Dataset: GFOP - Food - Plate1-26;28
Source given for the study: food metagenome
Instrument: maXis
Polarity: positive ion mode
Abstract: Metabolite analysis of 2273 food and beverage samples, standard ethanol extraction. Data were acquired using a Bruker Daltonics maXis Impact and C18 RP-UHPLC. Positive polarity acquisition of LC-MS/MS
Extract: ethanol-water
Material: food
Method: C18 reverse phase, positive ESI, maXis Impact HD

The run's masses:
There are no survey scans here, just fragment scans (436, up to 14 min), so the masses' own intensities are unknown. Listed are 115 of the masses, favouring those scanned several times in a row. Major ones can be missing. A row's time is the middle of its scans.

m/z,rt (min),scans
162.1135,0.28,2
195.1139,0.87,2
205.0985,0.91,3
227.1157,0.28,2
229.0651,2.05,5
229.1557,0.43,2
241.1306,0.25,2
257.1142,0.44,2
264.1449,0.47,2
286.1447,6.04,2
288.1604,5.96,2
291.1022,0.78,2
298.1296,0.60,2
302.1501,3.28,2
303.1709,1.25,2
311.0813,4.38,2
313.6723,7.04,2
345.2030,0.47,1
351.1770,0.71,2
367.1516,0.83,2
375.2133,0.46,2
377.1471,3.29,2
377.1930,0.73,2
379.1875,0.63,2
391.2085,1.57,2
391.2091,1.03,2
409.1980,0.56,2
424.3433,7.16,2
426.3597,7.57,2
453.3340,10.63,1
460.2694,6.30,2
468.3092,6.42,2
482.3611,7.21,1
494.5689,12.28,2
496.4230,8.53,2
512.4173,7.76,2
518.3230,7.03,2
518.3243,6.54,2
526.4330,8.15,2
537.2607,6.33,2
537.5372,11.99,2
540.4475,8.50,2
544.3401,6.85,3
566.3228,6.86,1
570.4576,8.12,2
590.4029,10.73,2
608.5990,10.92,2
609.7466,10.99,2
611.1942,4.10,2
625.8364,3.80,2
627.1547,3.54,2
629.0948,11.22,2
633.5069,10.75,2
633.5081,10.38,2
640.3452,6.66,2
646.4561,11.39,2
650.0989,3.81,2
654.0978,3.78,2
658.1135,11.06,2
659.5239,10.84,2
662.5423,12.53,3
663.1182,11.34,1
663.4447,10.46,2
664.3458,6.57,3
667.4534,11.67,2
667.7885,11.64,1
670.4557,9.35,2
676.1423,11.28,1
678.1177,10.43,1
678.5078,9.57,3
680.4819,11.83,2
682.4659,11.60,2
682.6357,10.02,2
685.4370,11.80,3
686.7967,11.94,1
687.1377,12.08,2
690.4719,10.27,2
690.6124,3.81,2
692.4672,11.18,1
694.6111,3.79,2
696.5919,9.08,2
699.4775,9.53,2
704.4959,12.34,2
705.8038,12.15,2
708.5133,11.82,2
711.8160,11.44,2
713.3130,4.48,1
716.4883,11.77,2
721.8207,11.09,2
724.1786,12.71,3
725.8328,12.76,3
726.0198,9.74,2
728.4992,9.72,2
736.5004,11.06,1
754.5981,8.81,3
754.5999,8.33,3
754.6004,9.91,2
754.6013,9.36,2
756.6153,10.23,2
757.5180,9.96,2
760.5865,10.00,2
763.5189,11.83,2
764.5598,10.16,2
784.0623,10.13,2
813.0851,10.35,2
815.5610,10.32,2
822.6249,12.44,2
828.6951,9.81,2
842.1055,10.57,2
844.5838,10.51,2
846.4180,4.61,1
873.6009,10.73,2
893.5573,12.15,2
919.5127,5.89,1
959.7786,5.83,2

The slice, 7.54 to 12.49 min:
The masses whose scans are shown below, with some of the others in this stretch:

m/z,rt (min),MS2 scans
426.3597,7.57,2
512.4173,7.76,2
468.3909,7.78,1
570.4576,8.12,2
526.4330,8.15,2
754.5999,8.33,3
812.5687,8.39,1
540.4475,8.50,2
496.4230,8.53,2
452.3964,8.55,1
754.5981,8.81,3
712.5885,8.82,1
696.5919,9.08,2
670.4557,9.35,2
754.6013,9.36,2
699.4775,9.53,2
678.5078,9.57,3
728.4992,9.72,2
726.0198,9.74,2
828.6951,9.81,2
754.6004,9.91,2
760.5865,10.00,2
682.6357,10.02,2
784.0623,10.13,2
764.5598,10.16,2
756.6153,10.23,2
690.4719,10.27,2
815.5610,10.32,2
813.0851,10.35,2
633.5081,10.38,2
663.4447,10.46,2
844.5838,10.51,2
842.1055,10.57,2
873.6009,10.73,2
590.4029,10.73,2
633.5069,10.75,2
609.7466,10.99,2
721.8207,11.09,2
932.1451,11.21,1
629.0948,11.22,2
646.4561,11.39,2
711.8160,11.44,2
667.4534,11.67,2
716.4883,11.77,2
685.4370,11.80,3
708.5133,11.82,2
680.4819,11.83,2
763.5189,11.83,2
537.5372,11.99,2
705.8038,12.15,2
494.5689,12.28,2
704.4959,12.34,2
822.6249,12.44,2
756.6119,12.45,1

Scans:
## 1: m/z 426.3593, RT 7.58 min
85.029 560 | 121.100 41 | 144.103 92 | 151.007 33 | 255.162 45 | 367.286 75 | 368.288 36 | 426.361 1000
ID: Lipid: CAR 18:1 (C25H47NO4, [M+H]+).
Fragment ions: m/z 85.029 C4H5O2+ | m/z 144.103 C7H14NO2+ | m/z 255.162 C14H23O4+ | m/z 367.286 C22H39O4+ (loss of C3H9N) | m/z 426.361 precursor

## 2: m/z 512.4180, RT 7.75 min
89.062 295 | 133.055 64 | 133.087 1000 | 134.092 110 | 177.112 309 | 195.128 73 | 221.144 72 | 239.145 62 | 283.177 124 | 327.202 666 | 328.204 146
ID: C26H58NO8+; most likely C26H54O8 as [M+NH4]+. No structure assigned. Class: Organooxygen compounds.
Candidates for C26H54O8 [M+NH4]+, with the chance of each: Dodecylheptaglycol, CCCCCCCCCCCCOCCOCCOCCOCCOCCOCCOCCO: 0.38 | CCCCCCCCCCC(C)OCCOCCOCCOCCOCCOCCOCCO (in silico): 0.04 | CCCCCCCC(CCCC)OCCOCCOCCOCCOCCOCCOCCO: 0.04 | not listed: 0.54
Fragment ions: m/z 133.087 C6H13O3+ | m/z 177.112 C8H17O4+ | m/z 283.177 C12H27O7+ | m/z 327.202 C14H31O8+

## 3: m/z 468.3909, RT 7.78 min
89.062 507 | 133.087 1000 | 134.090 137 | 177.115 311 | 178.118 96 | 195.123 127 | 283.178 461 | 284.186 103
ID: C24H54NO7+; most likely C24H50O7 as [M+NH4]+. No structure assigned. This scan alone may not settle the call.
Candidates for C24H50O7 [M+NH4]+, with the chance of each: Hexaethylene glycol monododecyl ether, CCCCCCCCCCCCOCCOCCOCCOCCOCCOCCO: 0.42 | not listed: 0.58
Fragment ions: m/z 195.123 C8H19O5+ | m/z 283.178 C12H27O7+

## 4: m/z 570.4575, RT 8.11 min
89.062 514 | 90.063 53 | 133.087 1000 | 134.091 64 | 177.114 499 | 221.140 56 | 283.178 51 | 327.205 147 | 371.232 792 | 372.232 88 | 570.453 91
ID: C29H64NO9+; most likely C29H60O9 as [M+NH4]+. No structure assigned. Class: Organooxygen compounds.
Candidates for C29H60O9 [M+NH4]+, with the chance of each: CCCCCCCCCCCC(C)OCCOCCOCCOCCOCCOCCOCCOCCO: 0.26 | CCCCCCCCCCCCCOCCOCCOCCOCCOCCOCCOCCOCCO: 0.14 | CCCCCCCCCCC(CC)OCCOCCOCCOCCOCCOCCOCCOCCO (in silico): 0.04 | CCCCCCC(CCCCCC)OCCOCCOCCOCCOCCOCCOCCOCCO (in silico): 0.03 | not listed: 0.53
Fragment ions: m/z 133.087 C6H13O3+ | m/z 177.114 C8H17O4+ | m/z 221.140 C10H21O5+ | m/z 283.178 C12H27O7+ | m/z 327.205 C14H31O8+ | m/z 371.232 C16H35O9+

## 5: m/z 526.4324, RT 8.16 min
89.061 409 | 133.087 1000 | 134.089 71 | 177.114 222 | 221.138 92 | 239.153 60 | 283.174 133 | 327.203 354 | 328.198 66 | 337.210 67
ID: C27H60NO8+; most likely C27H56O8 as [M+NH4]+. No structure assigned. Class: Organooxygen compounds.
Candidates for C27H56O8 [M+NH4]+, with the chance of each: CCCCCCCCCCCCCOCCOCCOCCOCCOCCOCCOCCO: 0.19 | CCCCCCCCCCCC(C)OCCOCCOCCOCCOCCOCCOCCO (in silico): 0.10 | not listed: 0.71
Fragment ions: m/z 327.203 C14H31O8+ | m/z 328.198 C13H30NO8+

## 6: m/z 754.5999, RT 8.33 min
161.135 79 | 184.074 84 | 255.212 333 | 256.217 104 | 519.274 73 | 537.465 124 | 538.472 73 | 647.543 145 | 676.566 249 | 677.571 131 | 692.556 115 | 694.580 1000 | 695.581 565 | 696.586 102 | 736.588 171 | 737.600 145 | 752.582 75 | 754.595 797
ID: Losses from the precursor: H2O to 736.588, C2H4O2 to 694.580. No confident formula. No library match.

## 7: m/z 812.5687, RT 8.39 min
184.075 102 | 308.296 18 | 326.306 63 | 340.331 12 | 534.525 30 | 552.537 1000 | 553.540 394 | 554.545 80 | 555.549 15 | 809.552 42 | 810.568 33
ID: C41H83NO12P+; most likely C41H82NO12P as [M+H]+. No structure assigned.
Fragment ions: m/z 184.075 C5H15NO4P+ | m/z 326.306 C20H40NO2+ | m/z 552.537 C35H70NO3+

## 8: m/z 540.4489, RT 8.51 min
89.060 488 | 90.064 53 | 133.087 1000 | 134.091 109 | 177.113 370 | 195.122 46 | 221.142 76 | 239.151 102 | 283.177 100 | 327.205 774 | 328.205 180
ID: C28H62NO8+; most likely C28H58O8 as [M+NH4]+. No structure assigned. Class: Organooxygen compounds.
Candidates for C28H58O8 [M+NH4]+, with the chance of each: CCCCCCCCCCCCCCOCCOCCOCCOCCOCCOCCOCCO: 0.51 | CCCCCCCCCCCCC(C)OCCOCCOCCOCCOCCOCCOCCO (in silico): 0.03 | not listed: 0.46
Fragment ions: m/z 239.151 C10H23O6+ | m/z 283.177 C12H27O7+ | m/z 327.205 C14H31O8+

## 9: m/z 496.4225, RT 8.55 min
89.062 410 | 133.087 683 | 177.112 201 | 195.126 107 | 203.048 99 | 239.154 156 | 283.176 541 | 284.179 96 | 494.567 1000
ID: C26H58NO7+; most likely C26H54O7 as [M+NH4]+. No structure assigned.

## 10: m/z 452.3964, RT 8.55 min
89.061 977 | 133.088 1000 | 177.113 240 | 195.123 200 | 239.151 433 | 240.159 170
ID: Composition C24H54NO6+; not identified further.

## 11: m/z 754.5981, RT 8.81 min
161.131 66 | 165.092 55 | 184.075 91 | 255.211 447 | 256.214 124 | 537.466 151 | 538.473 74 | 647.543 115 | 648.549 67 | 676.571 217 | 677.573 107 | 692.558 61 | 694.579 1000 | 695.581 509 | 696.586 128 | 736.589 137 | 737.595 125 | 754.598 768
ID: Losses from the precursor: H2O to 736.589, C2H4O2 to 694.579. No confident formula. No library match.

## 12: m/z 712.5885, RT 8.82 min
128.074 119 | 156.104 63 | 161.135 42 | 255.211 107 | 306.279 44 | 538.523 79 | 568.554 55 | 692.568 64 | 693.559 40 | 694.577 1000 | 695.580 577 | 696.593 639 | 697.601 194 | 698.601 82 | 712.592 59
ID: Losses from the precursor: H2O to 694.577. Small ions: 156.104 C8H14NO2+. No confident formula. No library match.

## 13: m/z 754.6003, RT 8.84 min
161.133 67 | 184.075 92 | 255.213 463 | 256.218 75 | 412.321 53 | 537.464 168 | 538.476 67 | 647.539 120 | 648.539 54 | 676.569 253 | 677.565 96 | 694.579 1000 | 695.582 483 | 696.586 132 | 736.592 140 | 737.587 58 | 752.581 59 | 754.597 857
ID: Losses from the precursor: H2O to 736.592, C2H4O2 to 694.579. Small ions: 161.133 C12H17+. No confident formula. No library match.

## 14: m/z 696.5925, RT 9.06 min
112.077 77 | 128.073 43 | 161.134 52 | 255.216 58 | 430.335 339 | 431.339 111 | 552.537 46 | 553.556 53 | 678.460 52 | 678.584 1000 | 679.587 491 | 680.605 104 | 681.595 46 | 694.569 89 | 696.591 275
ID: Reads as inorganic or metal-containing ion.

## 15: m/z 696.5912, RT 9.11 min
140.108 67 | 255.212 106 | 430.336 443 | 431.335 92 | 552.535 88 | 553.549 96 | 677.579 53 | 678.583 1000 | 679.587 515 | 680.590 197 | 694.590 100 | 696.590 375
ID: Reads as inorganic or metal-containing ion.

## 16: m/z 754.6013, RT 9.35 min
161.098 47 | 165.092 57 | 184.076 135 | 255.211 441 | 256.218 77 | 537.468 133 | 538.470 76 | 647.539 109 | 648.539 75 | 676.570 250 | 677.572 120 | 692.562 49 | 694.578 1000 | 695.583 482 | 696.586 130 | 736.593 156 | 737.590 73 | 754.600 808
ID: Losses from the precursor: H2O to 736.593, C2H4O2 to 694.578. No confident formula. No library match.

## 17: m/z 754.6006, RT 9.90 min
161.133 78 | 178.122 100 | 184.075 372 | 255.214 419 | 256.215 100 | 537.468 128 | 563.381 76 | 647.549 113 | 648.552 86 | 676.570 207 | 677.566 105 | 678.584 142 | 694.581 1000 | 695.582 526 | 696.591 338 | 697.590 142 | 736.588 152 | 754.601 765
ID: Losses from the precursor: C2H4O2 to 694.581. Small ions: 161.133 C12H17+. No confident formula. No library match.

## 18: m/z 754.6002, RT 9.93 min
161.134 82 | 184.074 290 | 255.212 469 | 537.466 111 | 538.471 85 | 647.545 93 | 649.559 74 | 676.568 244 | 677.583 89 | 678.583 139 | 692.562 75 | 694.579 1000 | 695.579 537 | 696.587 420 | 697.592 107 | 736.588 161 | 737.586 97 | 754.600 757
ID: Losses from the precursor: C2H4O2 to 694.579. Small ions: 161.134 C12H17+. No confident formula. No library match.

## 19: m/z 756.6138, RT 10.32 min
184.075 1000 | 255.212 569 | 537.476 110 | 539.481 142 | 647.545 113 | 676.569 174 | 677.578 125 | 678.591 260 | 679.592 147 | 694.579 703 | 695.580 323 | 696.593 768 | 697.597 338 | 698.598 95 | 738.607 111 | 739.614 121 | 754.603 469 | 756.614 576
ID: Losses from the precursor: H2O to 738.607, C2H4O2 to 696.593. No confident formula. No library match.

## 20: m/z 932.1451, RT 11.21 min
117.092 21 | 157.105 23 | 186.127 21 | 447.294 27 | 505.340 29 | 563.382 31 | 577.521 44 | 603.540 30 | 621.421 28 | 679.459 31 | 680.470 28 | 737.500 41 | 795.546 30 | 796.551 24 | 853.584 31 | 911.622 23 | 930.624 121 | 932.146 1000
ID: Small ions: 117.092 C6H13O2+. No confident formula. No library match.

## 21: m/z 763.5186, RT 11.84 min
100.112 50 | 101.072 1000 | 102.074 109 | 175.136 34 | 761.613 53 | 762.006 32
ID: Small ions: 101.072 C4H9N2O+, 100.112 C6H14N+. No confident formula. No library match.

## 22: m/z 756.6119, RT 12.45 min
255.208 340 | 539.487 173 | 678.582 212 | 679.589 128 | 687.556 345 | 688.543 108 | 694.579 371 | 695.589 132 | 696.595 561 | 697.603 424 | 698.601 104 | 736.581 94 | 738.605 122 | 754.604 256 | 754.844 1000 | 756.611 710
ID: Losses from the precursor: H2O to 738.605, C2H4O2 to 696.595. No confident formula. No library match.

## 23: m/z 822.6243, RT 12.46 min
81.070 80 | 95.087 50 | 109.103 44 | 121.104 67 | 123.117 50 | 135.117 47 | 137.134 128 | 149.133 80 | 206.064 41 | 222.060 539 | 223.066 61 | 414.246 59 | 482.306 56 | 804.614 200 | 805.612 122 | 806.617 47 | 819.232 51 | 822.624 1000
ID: Losses from the precursor: H2O to 804.614. Small ions: 149.133 C11H17+, 137.134 C10H17+, 123.117 C9H15+, 95.087 C7H11+, 81.070 C6H9+. No confident formula. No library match.

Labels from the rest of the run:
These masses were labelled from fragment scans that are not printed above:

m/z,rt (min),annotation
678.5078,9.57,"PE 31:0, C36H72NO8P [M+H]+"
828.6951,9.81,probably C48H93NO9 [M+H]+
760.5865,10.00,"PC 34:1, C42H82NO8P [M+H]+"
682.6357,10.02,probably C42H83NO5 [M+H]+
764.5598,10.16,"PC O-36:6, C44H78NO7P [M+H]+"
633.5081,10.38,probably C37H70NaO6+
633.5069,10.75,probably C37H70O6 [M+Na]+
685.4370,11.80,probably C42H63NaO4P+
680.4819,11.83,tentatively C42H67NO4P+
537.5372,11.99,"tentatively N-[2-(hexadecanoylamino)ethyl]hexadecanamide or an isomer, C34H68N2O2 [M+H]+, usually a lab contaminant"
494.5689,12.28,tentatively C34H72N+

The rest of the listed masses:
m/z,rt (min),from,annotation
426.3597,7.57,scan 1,"CAR 18:1, C25H47NO4 [M+H]+"
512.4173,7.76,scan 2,probably C26H54O8 [M+NH4]+
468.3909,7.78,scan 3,probably C24H50O7 [M+NH4]+
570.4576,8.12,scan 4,probably C29H60O9 [M+NH4]+
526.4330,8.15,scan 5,probably C27H56O8 [M+NH4]+
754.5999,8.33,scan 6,unknown
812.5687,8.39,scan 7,probably C41H82NO12P [M+H]+
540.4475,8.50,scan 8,"probably C28H58O8 [M+NH4]+, in a PEG-type series, so probably a contaminant"
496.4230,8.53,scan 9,"probably C26H54O7 [M+NH4]+, in a PEG-type series, so probably a contaminant"
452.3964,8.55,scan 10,"probably C24H54NO6+, in a PEG-type series, so probably a contaminant"
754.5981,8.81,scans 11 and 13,unknown
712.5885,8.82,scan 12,unknown
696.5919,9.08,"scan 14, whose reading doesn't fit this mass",unknown
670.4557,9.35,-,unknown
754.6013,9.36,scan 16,unknown
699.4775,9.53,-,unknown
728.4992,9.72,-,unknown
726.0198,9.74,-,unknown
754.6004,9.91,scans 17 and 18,unknown
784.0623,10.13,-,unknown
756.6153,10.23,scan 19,unknown
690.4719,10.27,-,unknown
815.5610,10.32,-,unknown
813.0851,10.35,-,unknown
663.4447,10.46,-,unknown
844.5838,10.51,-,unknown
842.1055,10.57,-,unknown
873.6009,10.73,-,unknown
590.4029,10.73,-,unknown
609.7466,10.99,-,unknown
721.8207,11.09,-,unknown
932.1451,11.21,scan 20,unknown
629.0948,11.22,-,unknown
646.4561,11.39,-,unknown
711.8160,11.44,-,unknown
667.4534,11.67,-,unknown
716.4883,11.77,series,"probably a PEG-type polymer or detergent, one of a series 44.026 Da apart in neutral mass"
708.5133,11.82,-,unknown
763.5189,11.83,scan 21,unknown
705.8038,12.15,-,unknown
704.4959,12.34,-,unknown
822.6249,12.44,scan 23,unknown
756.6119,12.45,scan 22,unknown